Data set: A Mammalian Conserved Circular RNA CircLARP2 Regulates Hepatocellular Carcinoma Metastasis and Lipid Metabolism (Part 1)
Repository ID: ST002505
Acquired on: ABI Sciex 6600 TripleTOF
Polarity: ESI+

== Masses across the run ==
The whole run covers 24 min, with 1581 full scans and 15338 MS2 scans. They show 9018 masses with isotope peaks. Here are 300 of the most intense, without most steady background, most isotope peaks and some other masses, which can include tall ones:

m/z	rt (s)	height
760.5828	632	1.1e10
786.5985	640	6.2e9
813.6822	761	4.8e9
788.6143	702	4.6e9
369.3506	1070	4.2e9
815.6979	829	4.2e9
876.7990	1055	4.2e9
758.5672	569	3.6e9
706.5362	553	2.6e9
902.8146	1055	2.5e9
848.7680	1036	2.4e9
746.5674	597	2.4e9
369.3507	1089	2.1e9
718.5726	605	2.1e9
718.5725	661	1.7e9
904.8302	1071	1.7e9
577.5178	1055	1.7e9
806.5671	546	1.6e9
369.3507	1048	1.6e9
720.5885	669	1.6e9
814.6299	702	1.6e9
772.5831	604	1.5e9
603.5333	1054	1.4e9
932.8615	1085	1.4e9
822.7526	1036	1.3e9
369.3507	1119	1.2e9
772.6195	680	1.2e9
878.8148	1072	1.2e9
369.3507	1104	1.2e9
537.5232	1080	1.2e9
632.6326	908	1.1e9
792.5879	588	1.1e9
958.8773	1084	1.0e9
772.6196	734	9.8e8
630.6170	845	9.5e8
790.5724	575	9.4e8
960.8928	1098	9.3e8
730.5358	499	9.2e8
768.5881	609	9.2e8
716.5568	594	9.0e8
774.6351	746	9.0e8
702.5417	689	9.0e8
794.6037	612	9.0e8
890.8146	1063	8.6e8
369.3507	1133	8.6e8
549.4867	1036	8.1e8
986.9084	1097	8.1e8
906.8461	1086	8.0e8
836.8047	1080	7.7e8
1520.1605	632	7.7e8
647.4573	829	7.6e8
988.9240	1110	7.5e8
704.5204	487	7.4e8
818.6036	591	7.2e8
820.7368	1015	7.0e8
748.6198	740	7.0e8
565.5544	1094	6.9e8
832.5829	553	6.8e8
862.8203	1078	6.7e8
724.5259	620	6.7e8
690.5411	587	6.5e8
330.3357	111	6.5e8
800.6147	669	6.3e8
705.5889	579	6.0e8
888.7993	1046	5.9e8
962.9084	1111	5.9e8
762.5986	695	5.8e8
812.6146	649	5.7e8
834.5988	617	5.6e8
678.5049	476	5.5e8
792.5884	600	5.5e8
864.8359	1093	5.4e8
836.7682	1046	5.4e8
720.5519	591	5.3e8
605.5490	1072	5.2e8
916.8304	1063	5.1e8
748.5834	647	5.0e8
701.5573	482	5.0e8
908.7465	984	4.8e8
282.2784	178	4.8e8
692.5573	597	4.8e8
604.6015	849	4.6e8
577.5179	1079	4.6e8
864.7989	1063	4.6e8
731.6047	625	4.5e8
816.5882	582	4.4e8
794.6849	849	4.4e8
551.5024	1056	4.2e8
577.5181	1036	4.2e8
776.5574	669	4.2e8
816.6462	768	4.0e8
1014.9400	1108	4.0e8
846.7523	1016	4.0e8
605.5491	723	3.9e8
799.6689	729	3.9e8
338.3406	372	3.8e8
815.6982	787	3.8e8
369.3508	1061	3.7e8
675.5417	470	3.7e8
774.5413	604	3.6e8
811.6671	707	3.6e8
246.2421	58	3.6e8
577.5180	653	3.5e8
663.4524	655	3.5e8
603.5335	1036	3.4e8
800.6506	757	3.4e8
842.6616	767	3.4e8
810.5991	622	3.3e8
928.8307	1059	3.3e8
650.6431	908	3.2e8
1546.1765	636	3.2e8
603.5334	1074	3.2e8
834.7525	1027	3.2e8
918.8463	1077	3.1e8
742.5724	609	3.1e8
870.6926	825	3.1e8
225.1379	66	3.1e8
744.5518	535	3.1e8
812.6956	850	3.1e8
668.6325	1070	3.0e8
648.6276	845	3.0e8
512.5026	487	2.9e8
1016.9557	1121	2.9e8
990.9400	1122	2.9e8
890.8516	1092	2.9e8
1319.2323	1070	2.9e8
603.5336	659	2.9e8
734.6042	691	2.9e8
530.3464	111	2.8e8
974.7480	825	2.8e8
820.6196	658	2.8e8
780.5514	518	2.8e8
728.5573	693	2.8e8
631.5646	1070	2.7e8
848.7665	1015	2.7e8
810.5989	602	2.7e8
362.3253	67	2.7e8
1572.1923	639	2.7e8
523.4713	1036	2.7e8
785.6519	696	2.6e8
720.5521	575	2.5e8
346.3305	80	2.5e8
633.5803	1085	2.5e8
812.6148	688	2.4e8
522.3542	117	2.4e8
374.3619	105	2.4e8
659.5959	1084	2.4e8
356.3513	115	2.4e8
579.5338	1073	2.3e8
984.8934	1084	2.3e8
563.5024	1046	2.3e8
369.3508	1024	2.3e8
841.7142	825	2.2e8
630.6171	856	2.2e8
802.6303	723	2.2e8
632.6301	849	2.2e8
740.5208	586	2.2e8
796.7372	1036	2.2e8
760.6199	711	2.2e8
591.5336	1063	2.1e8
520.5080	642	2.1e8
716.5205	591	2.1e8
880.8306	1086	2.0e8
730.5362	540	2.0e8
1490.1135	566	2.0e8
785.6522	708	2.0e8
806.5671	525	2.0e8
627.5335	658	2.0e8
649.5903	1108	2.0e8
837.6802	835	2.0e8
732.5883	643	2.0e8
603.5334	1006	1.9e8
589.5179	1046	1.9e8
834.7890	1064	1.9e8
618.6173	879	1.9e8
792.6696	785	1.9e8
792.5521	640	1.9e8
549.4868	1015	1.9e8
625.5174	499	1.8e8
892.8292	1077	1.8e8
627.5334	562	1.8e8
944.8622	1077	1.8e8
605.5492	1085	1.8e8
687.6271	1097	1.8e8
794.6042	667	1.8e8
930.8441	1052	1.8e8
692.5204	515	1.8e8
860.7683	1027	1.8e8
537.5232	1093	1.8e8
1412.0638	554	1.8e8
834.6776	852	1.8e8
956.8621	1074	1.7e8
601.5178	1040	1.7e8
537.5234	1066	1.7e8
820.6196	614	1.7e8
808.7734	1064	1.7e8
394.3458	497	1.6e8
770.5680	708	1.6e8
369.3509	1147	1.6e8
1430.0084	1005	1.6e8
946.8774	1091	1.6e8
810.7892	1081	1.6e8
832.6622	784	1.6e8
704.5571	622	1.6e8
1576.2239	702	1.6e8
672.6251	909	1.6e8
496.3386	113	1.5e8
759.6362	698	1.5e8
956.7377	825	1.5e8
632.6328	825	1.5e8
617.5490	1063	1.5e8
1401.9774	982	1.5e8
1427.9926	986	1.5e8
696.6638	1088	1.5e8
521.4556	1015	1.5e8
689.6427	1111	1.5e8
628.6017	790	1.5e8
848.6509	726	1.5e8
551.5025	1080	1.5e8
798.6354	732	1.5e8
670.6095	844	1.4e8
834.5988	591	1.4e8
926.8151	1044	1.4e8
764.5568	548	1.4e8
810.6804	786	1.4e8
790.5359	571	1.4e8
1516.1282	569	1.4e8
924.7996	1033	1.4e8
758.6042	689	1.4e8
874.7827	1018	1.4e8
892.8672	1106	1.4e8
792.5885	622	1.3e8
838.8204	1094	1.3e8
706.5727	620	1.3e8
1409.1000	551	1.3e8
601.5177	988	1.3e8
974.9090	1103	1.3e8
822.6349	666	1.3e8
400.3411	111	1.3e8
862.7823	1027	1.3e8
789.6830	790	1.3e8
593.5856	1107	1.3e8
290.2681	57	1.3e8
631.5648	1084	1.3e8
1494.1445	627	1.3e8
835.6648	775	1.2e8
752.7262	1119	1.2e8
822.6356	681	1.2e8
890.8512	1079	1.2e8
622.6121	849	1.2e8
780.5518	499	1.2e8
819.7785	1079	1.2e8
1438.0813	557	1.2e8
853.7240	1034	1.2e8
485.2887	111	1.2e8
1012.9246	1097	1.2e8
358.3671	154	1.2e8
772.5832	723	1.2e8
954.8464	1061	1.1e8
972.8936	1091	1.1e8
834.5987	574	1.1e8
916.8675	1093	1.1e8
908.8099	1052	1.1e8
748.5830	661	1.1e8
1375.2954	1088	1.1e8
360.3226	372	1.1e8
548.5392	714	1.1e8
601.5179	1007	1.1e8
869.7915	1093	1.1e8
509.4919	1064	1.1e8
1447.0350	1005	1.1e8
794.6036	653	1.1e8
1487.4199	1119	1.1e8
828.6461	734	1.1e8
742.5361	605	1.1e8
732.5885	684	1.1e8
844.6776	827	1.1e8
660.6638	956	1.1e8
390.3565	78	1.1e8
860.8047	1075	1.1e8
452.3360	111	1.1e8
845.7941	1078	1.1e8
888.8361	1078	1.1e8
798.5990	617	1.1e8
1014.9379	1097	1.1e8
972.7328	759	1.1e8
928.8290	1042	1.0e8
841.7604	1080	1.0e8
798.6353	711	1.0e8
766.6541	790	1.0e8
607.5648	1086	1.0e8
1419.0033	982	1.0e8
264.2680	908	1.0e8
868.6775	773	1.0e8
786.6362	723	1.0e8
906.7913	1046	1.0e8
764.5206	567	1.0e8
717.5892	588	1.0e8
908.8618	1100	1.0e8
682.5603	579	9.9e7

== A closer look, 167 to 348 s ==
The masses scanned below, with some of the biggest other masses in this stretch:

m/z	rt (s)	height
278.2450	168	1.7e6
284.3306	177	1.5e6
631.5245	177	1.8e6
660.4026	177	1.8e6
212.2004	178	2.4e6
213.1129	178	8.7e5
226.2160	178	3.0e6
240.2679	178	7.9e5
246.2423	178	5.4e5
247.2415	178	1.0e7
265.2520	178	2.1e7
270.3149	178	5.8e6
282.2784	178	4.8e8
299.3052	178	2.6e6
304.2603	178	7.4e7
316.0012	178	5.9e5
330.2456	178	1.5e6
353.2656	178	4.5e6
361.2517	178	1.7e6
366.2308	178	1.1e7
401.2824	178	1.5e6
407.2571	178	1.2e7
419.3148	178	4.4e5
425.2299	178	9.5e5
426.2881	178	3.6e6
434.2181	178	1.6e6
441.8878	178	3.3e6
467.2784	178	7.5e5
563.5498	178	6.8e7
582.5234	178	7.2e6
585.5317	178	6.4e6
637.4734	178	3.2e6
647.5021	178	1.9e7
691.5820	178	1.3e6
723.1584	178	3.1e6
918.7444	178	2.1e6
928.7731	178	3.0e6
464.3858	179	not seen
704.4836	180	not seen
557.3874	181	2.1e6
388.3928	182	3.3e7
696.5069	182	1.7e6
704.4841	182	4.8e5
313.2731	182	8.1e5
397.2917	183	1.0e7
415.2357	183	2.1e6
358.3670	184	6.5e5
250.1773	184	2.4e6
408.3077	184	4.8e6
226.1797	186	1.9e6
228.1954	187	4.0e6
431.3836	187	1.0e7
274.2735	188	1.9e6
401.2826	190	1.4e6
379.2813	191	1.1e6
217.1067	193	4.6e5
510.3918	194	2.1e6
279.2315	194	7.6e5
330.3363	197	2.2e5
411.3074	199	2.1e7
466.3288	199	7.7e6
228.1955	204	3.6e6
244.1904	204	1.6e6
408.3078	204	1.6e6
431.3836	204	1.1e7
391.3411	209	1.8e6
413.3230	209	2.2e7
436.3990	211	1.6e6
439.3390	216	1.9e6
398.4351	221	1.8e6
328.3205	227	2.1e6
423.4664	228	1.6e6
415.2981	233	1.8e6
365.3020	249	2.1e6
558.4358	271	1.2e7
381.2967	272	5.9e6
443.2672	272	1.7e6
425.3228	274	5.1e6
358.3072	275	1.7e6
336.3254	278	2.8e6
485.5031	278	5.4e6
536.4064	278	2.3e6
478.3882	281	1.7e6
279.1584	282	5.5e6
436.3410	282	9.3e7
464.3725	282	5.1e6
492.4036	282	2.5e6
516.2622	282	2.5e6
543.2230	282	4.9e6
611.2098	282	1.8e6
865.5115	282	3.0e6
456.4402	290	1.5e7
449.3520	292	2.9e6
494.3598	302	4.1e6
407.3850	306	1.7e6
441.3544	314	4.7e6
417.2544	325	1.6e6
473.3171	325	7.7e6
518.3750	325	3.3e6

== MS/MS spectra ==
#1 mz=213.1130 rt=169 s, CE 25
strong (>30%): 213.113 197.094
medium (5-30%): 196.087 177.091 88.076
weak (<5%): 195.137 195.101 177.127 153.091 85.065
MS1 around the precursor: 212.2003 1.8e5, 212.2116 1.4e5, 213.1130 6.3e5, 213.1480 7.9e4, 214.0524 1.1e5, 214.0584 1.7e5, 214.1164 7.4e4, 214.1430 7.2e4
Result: C12H13N4+; most likely C12H12N4 as [M+H]+. No structure assigned. Confidence 0.86.
Chance of each structure for C12H12N4 [M+H]+: carbazole-3,6,9-triamine, Nc1ccc2c(c1)c1cc(N)ccc1n2N, p=13%; carbazole-2,7,9-triamine, Nc1ccc2c3ccc(N)cc3n(N)c2c1, p=10%; 5,10-dihydrophenazine-2,8-diamine, Nc1ccc2c(c1)Nc1cc(N)ccc1N2, p=5%; biphenylene-2,3,6,7-tetramine, Nc1cc2c(cc1N)-c1cc(N)c(N)cc1-2, p=5%; something else, p=67%
Assigned peaks: 213.113: C12H13N4+ precursor; 197.094: C12H11N3+•; 196.087: C12H10N3+ (loss of NH3)

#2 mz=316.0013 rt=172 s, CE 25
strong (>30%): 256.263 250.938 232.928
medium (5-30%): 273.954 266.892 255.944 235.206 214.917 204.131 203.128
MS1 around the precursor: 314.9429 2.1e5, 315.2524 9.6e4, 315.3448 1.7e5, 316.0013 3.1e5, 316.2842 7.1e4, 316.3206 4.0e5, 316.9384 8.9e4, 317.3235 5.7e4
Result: Reads as inorganic or metal-containing ion. Confidence 0.80. The spectrum may be mixed.

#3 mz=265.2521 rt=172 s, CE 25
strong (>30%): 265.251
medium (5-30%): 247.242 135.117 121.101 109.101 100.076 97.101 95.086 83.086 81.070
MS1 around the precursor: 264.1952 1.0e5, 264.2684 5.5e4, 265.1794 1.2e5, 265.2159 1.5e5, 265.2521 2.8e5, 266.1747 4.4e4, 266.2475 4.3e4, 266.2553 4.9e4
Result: Composition C18H33O+; not identified further. Confidence 1.00. Class: Fatty Acyls. The spectrum may be mixed.
Assigned peaks: 265.251: C18H33O+ precursor; 247.242: C18H31+ (loss of H2O); 135.117: C10H15+; 121.101: C9H13+; 109.101: C8H13+; 97.101: C7H13+; 95.086: C7H11+; 83.086: C6H11+; 81.070: C6H9+

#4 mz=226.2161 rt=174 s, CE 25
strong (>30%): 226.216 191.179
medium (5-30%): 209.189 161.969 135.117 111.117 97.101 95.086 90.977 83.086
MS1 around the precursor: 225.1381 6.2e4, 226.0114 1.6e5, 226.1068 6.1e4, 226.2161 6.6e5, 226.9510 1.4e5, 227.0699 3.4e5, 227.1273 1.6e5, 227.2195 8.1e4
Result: Tentative composition C14H28NO+. Confidence 0.88.
Assigned peaks: 226.216: C14H28NO+ precursor; 209.189: C14H25O+ (loss of NH3); 191.179: C14H23+ (loss of H2O + NH3); 111.117: C8H15+; 97.101: C7H13+; 95.086: C7H11+; 83.086: C6H11+

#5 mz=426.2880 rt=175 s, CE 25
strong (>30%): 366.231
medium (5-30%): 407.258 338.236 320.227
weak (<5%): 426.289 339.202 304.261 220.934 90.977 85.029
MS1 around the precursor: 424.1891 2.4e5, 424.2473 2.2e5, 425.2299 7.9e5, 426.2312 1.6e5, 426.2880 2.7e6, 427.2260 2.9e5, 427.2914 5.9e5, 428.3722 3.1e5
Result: Tentative formulas, best first: C20H44NO6S+, score 0.10. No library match.

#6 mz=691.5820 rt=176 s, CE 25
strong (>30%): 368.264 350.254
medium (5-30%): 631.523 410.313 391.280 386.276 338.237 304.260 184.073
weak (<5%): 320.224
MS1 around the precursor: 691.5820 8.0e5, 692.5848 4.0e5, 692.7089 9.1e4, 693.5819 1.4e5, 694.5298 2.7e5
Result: Tentative formulas, best first: C38H79N2O8+, score 0.29. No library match.

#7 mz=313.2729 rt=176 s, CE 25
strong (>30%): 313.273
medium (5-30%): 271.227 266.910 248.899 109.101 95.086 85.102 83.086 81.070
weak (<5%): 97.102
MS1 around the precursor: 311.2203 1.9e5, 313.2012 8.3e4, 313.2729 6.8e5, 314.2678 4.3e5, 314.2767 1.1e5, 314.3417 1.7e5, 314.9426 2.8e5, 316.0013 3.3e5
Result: Probably MG 16:0, C19H38O4, as [M+H-H2O]+. Confidence 0.71.
Assigned peaks: 313.273: C19H37O3+ precursor; 271.227: C16H31O3+ (loss of C3H6); 109.101: C8H13+; 97.102: C7H13+; 95.086: C7H11+; 85.102: C6H13+; 83.086: C6H11+; 81.070: C6H9+

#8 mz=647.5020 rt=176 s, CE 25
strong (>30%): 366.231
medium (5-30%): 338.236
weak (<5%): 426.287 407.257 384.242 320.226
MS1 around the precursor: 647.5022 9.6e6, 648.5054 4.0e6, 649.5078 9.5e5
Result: Tentative formulas, best first: C35H71N2O6S+, score 0.26. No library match.

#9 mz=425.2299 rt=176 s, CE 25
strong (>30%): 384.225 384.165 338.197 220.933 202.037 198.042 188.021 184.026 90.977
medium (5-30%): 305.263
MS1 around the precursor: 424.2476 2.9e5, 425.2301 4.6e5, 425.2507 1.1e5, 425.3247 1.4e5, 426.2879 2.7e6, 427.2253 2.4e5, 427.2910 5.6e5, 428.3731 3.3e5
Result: No confident formula. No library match.

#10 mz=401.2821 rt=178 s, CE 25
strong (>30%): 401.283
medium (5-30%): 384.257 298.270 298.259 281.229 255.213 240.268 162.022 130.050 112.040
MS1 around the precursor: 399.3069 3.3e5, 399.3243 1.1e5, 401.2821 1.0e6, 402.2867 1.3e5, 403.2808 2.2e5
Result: C21H41N2O3S+; most likely C21H40N2O3S as [M+H]+. No structure assigned. Confidence 0.82.
Chance of each structure for C21H40N2O3S [M+H]+: CCCCCCCCCCCCCCCC1NC(C(=O)NCC(=O)O)CS1 (in silico), p=21%; something else, p=79%
Assigned peaks: 401.283: C21H41N2O3S+ precursor; 384.257: C21H38NO3S+ (loss of NH3); 281.229: C18H33S+; 240.268: C16H34N+; 162.022: C5H8NO3S+; 130.050: C5H8NO3+; 112.040: C5H6NO2+

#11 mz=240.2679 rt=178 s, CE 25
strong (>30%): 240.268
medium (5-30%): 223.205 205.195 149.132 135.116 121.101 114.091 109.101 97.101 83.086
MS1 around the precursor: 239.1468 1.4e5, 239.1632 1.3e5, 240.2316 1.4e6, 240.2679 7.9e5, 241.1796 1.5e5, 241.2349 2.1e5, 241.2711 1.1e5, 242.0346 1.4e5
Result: Appears at about the same time as scan 10, whose fragments include this mass, so it may be a piece formed before the scan. From this scan alone: Tentative composition C16H34N+. The spectrum may be mixed.

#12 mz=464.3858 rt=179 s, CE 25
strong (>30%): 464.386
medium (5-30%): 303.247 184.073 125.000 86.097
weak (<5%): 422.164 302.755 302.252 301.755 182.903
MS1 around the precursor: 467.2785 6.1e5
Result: Tentative composition C25H55NO4P+.

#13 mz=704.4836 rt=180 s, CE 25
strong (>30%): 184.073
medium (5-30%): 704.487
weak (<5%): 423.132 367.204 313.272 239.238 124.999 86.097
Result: Tentative formulas, best first: C39H66N3O8+, score 0.09. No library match.

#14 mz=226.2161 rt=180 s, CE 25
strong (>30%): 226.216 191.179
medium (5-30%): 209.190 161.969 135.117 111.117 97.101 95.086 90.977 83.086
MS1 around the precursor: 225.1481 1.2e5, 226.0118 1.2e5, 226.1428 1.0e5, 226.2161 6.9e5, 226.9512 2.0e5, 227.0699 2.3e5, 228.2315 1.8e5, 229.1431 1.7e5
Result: Tentative composition C14H28NO+. Confidence 0.88.
Assigned peaks: 226.216: C14H28NO+ precursor; 209.190: C14H25O+ (loss of NH3); 191.179: C14H23+ (loss of H2O + NH3); 111.117: C8H15+; 97.101: C7H13+; 95.086: C7H11+; 83.086: C6H11+

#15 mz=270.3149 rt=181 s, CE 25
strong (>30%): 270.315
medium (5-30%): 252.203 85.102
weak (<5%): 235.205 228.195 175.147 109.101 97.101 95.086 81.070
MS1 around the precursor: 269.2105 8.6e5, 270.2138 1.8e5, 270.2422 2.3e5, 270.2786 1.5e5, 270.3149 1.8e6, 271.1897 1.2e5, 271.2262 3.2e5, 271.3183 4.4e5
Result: Composition C18H40N+; not identified further.

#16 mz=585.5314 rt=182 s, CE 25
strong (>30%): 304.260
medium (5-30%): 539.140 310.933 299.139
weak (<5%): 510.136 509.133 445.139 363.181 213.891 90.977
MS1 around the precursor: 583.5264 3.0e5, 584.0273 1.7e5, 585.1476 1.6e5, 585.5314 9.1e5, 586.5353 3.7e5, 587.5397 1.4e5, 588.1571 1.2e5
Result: Composition C36H70N2NaO2+; not identified further. This ion alone may not settle the call.

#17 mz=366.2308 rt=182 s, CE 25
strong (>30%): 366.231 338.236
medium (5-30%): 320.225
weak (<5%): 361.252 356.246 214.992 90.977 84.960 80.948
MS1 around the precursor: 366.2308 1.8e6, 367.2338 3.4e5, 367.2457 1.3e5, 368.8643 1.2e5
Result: Precursor loses CO to 338.236, CH2O2 to 320.225. Tentative formulas, best first: C17H36NO5S+, score 0.17. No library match.

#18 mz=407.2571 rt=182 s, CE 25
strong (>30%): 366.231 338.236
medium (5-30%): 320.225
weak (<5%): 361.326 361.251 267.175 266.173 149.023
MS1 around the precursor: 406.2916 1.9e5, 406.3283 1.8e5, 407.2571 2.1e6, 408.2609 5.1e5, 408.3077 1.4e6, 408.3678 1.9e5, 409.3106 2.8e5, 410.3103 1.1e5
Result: Tentative formulas, best first: C19H39N2O5S+, score 0.14. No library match.

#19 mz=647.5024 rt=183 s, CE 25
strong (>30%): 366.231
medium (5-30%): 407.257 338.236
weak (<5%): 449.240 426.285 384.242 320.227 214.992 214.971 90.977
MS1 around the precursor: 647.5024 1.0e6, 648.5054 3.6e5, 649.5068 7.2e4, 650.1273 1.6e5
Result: Tentative formulas, best first: C35H71N2O6S+, score 0.09. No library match.

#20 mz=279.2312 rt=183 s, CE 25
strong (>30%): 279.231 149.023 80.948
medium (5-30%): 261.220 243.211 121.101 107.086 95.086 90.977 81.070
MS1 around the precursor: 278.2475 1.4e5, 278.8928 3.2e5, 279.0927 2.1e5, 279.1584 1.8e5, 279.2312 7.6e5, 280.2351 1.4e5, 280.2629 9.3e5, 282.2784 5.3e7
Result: Composition C18H31O2+; not identified further. The spectrum may be mixed.

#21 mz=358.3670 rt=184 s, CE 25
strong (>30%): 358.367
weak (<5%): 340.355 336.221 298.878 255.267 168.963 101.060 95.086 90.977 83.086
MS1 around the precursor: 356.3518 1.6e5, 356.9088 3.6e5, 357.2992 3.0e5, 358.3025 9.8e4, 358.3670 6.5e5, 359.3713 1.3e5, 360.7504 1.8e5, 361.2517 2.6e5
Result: Fragments with one fitting formula: 101.060 C5H9O2+, 95.086 C7H11+. No confident formula. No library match.

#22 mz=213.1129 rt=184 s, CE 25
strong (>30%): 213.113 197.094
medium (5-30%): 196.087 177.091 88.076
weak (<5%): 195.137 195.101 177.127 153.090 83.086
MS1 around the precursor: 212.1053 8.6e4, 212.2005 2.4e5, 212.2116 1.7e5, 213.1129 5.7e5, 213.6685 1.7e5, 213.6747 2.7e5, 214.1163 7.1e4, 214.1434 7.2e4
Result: C12H13N4+; most likely C12H12N4 as [M+H]+. No structure assigned. Confidence 0.86.
Chance of each structure for C12H12N4 [M+H]+: carbazole-3,6,9-triamine, Nc1ccc2c(c1)c1cc(N)ccc1n2N, p=13%; carbazole-2,7,9-triamine, Nc1ccc2c3ccc(N)cc3n(N)c2c1, p=10%; 5,10-dihydrophenazine-2,8-diamine, Nc1ccc2c(c1)Nc1cc(N)ccc1N2, p=5%; biphenylene-2,3,6,7-tetramine, Nc1cc2c(cc1N)-c1cc(N)c(N)cc1-2, p=5%; something else, p=67%
Assigned peaks: 213.113: C12H13N4+ precursor; 197.094: C12H11N3+•; 196.087: C12H10N3+ (loss of NH3)

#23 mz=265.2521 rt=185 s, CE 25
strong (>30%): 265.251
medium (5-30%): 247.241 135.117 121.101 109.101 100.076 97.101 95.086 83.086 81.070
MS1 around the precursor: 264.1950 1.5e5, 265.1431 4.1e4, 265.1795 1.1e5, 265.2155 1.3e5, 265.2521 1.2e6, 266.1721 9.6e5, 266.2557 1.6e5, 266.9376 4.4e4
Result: Composition C18H33O+; not identified further. Confidence 1.00. Class: Fatty Acyls.
Assigned peaks: 265.251: C18H33O+ precursor; 247.241: C18H31+ (loss of H2O); 135.117: C10H15+; 121.101: C9H13+; 109.101: C8H13+; 97.101: C7H13+; 95.086: C7H11+; 83.086: C6H11+; 81.070: C6H9+

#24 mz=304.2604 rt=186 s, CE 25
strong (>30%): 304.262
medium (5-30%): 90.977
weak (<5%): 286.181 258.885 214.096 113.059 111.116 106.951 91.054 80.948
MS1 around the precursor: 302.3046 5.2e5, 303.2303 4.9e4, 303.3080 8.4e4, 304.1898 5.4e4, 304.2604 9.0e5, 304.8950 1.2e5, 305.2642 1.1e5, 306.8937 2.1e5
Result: Composition C18H35NNaO+; not identified further. This ion alone may not settle the call.

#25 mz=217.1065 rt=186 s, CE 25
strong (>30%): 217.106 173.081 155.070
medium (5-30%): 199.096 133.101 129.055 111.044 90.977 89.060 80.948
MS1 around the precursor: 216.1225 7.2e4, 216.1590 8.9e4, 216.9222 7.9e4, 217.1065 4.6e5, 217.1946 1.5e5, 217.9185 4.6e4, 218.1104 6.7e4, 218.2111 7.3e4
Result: C10H17O5+; most likely C10H16O5 as [M+H]+. No structure assigned. Confidence 0.79.
Chance of each structure: Lactone G (AA-DEG), O=C1CCCCC(=O)OCCOCCO1 as [M+H]+, p=29%; bis(2-hydroxyethyl) hexanedioate, O=C(CCCCC(=O)OCCO)OCCO as [M+H-H2O]+, p=5%; something else, p=66%
Assigned peaks: 217.106: C10H17O5+ precursor; 173.081: C8H13O4+ (loss of C2H4O); 155.070: C8H11O3+ (loss of C2H6O2); 129.055: C6H9O3+ (loss of C4H8O2); 111.044: C6H7O2+; 89.060: C4H9O2+

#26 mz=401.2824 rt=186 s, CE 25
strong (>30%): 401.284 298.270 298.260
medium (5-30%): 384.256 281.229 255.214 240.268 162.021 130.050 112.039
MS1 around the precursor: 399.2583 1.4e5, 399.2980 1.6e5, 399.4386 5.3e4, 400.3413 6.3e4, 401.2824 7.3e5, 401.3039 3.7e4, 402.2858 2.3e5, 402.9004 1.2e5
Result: C21H41N2O3S+; most likely C21H40N2O3S as [M+H]+. No structure assigned. Confidence 0.82.
Chance of each structure for C21H40N2O3S [M+H]+: CCCCCCCCCCCCCCCC1NC(C(=O)NCC(=O)O)CS1 (in silico), p=21%; something else, p=79%
Assigned peaks: 401.284: C21H41N2O3S+ precursor; 384.256: C21H38NO3S+ (loss of NH3); 255.214: C16H31S+; 240.268: C16H34N+; 130.050: C5H8NO3+; 112.039: C5H6NO2+

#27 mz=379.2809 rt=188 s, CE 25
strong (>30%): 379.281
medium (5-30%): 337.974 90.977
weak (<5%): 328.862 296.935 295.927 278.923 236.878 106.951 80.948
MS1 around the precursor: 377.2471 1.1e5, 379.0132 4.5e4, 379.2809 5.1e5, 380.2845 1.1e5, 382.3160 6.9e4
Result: No confident formula. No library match.

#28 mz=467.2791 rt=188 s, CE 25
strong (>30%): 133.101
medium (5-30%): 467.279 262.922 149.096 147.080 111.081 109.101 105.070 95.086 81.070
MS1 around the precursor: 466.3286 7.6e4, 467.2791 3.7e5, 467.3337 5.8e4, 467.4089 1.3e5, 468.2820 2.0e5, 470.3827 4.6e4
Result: Fragments with one fitting formula: 149.096 C10H13O+, 133.101 C10H13+, 111.081 C7H11O+, 109.101 C8H13+, 105.070 C8H9+, 95.086 C7H11+, 81.070 C6H9+. Tentative formulas, best first: C29H39O5+, score 0.38; C30H35N4O+, score 0.12. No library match.

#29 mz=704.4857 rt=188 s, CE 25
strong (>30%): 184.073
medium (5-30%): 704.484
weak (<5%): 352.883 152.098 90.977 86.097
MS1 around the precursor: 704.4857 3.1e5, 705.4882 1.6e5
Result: Tentative formulas, best first: C37H71NO9P+, score 0.44. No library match.

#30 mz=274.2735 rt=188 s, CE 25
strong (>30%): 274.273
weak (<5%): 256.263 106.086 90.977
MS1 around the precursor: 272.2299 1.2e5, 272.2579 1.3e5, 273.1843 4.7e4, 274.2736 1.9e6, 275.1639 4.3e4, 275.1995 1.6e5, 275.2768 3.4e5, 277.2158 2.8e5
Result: Composition C16H36NO2+; not identified further. Confidence 1.00.
Assigned peaks: 274.273: C16H36NO2+ precursor; 256.263: C16H34NO+ (loss of H2O); 106.086: C4H12NO2+

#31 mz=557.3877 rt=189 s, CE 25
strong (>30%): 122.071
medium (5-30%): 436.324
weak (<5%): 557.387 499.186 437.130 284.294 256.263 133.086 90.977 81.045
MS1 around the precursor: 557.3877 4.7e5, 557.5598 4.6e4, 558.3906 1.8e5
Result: C32H53N4O2S+; most likely C32H53N4O2S as [M]+. No structure assigned. Confidence 0.85. Class: Diazines.
Chance of each structure for C32H53N4O2S [M]+: CCCCCCCCC=CCCCCCCCCCC(=O)OCCc1sc[n+](Cc2cnc(C)nc2N)c1C (in silico), p=15%; CCCCCCCCC=CCCCCCCCCCC(=O)Nc1nc(C)ncc1C[n+]1csc(CCO)c1C (in silico), p=6%; something else, p=79%
Assigned peaks: 557.387: C32H53N4O2S+ precursor; 436.324: C26H46NO2S+; 256.263: C16H34NO+; 122.071: C6H8N3+

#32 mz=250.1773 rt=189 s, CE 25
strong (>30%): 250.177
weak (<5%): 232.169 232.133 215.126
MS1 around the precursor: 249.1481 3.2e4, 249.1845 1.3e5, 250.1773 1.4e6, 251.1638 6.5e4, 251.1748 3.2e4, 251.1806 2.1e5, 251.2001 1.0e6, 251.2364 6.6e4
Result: Composition C13H25NNaO2+; not identified further. This ion alone may not settle the call.

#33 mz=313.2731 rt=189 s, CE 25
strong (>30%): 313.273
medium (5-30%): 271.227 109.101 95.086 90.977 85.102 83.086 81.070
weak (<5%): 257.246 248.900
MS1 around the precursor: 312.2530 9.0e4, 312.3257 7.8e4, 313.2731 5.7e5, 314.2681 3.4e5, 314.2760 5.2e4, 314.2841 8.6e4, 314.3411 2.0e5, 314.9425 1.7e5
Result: A weak lead: MG 16:0, C19H38O4, [M+H-H2O]+. Confidence 0.70.
Assigned peaks: 313.273: C19H37O3+ precursor; 271.227: C16H31O3+ (loss of C3H6); 109.101: C8H13+; 95.086: C7H11+; 85.102: C6H13+; 83.086: C6H11+; 81.070: C6H9+

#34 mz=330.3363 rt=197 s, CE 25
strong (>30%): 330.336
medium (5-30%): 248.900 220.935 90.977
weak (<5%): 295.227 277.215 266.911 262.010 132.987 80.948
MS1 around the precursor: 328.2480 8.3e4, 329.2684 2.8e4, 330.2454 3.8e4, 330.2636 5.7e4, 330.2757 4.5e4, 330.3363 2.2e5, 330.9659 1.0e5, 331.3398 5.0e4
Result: Tentative composition C20H44NO2+. This spectrum alone may not be enough to confirm it.

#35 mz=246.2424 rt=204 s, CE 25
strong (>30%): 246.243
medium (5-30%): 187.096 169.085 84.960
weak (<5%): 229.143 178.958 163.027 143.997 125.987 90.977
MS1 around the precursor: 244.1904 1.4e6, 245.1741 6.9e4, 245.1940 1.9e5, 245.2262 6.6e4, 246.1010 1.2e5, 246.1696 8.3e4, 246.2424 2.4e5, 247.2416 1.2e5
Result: Tentative composition C14H32NO2+. This spectrum alone may not be enough to confirm it. The spectrum may be mixed.

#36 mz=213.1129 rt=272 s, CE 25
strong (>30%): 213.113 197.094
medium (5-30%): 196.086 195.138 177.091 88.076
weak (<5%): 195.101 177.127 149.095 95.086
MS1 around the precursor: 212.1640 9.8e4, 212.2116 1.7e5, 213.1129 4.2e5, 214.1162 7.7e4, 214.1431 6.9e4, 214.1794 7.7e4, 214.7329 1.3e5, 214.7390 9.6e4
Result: C12H13N4+; most likely C12H12N4 as [M+H]+. No structure assigned. Confidence 0.85.
Chance of each structure for C12H12N4 [M+H]+: carbazole-3,6,9-triamine, Nc1ccc2c(c1)c1cc(N)ccc1n2N, p=13%; carbazole-2,7,9-triamine, Nc1ccc2c3ccc(N)cc3n(N)c2c1, p=10%; 5,10-dihydrophenazine-2,8-diamine, Nc1ccc2c(c1)Nc1cc(N)ccc1N2, p=5%; biphenylene-2,3,6,7-tetramine, Nc1cc2c(cc1N)-c1cc(N)c(N)cc1-2, p=5%; something else, p=67%
Assigned peaks: 213.113: C12H13N4+ precursor; 197.094: C12H11N3+•; 196.086: C12H10N3+ (loss of NH3)

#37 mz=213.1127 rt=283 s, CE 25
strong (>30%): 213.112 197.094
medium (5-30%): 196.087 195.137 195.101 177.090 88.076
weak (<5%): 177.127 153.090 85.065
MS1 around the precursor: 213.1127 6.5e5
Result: C12H13N4+; most likely C12H12N4 as [M+H]+. No structure assigned.

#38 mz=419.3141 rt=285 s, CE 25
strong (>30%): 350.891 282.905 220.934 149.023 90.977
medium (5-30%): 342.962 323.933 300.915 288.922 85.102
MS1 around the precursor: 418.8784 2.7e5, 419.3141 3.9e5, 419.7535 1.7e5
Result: Composition C26H43O4+; not identified further. Some main peaks are unassigned, so the spectrum may be mixed. The spectrum may be mixed.

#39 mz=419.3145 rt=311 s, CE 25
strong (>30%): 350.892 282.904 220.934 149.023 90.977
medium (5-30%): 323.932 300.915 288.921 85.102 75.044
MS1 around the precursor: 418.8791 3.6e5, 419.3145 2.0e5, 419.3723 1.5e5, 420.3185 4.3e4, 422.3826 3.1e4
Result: Composition C26H43O4+; not identified further. Some main peaks are unassigned, so the spectrum may be mixed. The spectrum may be mixed.

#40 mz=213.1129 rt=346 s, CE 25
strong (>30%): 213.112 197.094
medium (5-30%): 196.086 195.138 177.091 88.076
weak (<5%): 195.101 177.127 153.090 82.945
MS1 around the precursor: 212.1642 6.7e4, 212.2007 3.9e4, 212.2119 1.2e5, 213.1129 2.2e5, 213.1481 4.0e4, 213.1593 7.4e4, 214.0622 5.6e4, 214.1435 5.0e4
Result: C12H13N4+; most likely C12H12N4 as [M+H]+. No structure assigned.

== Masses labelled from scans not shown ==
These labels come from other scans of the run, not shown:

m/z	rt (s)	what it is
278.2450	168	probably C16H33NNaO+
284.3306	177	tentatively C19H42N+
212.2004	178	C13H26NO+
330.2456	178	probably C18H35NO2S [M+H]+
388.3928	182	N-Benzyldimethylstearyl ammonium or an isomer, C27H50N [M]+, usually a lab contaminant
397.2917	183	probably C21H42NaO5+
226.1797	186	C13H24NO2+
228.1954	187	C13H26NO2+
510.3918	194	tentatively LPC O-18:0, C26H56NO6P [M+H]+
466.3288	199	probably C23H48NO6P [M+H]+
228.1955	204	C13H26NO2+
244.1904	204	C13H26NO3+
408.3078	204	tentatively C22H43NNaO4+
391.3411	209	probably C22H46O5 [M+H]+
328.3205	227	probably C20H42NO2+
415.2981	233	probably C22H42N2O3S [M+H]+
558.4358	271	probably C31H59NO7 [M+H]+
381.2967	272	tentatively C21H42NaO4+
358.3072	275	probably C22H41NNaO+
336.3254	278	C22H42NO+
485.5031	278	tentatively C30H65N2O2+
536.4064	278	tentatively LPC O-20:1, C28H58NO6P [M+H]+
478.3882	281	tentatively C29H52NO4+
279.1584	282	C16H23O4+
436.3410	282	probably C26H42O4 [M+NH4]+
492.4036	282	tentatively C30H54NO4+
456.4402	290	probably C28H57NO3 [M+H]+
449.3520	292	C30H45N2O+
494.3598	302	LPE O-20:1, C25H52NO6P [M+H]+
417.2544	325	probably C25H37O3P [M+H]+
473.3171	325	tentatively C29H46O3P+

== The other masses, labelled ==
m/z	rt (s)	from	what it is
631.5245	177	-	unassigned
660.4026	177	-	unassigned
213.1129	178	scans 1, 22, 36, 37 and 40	probably C12H12N4 [M+H]+
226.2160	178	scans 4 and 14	tentatively C14H28NO+
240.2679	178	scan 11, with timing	C16H34N+, probably an in-source fragment of the molecule that gives 401.2824 (C21H40N2O3S)
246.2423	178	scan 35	tentatively C14H32NO2+ (the spectrum may be mixed)
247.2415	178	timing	probably [M+H-H2O]+ of the molecule that gives 265.2520 (C18H32O)
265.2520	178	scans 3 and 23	C18H33O+ (the spectrum may be mixed), which with 247.2415 fits [M+H]+ of C18H32O
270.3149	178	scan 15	probably C18H40N+
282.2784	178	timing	probably [M+H]+ of the molecule that gives 304.2603 (C18H35NO)
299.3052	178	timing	probably [M+NH4]+ of the molecule that gives 304.2603 (C18H35NO)
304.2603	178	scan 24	probably C18H35NNaO+, which with 282.2784, 299.3052, 563.5498 and 585.5317 fits [M+Na]+ of C18H35NO
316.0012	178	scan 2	probably an inorganic or metal-containing ion
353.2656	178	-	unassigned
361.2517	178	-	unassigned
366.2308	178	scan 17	unassigned
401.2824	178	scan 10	probably C21H40N2O3S [M+H]+
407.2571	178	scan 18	unassigned
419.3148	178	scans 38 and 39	probably C26H43O4+ (the spectrum may be mixed)
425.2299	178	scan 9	unassigned
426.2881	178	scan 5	unassigned
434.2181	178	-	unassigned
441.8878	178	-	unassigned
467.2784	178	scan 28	unassigned
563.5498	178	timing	probably [2M+H]+ of the molecule that gives 304.2603 (C18H35NO)
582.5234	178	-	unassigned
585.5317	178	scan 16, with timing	probably [2M+Na]+ of the molecule that gives 304.2603 (C18H35NO)
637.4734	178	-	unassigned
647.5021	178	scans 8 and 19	unassigned
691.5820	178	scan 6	unassigned
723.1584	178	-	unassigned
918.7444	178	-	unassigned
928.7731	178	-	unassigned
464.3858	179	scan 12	tentatively C25H55NO4P+ (not in the survey scan, so doubtful)
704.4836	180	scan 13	unassigned
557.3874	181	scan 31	probably C32H53N4O2S [M]+
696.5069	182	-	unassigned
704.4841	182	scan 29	unassigned
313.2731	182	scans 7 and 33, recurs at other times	likely MG 16:0, C19H38O4 [M+H-H2O]+ (perhaps background, or a peak's tail)
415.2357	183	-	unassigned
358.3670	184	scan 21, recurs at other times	unassigned (perhaps background, or a peak's tail)
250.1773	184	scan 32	probably C13H25NNaO2+
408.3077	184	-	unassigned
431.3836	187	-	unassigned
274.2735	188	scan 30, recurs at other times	C16H36NO2+ (perhaps background, or a peak's tail)
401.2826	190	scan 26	probably C21H40N2O3S [M+H]+
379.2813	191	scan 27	unassigned
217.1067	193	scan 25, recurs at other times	probably C10H16O5 [M+H]+ (perhaps background, or a peak's tail)
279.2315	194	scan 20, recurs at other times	probably C18H31O2+ (the spectrum may be mixed) (perhaps background, or a peak's tail)
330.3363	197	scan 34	tentatively C20H44NO2+
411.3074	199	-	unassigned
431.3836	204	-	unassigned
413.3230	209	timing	probably [M+Na]+ of the molecule that gives 391.3411 (C22H46O5)
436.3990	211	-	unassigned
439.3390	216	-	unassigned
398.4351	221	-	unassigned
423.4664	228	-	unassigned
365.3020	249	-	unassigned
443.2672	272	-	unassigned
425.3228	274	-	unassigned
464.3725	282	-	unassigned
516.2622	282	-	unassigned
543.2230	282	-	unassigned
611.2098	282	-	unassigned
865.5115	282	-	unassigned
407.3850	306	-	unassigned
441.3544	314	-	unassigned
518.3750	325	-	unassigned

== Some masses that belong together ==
- At 178 s, 2 masses probably come from one molecule, C21H40N2O3S: 401.2824 [M+H]+ and 240.2679 fragment.
- At 178 s, 5 masses probably come from one molecule, C18H35NO: 304.2603 [M+Na]+, 282.2784 [M+H]+, 299.3052 [M+NH4]+, 563.5498 [2M+H]+ and 585.5317 [2M+Na]+.
- At 178 s, 2 masses probably come from one molecule, C18H32O: 265.2520 [M+H]+ and 247.2415 [M+H-H2O]+.
- At 209 s, 2 masses probably come from one molecule, C22H46O5: 391.3411 [M+H]+ and 413.3230 [M+Na]+.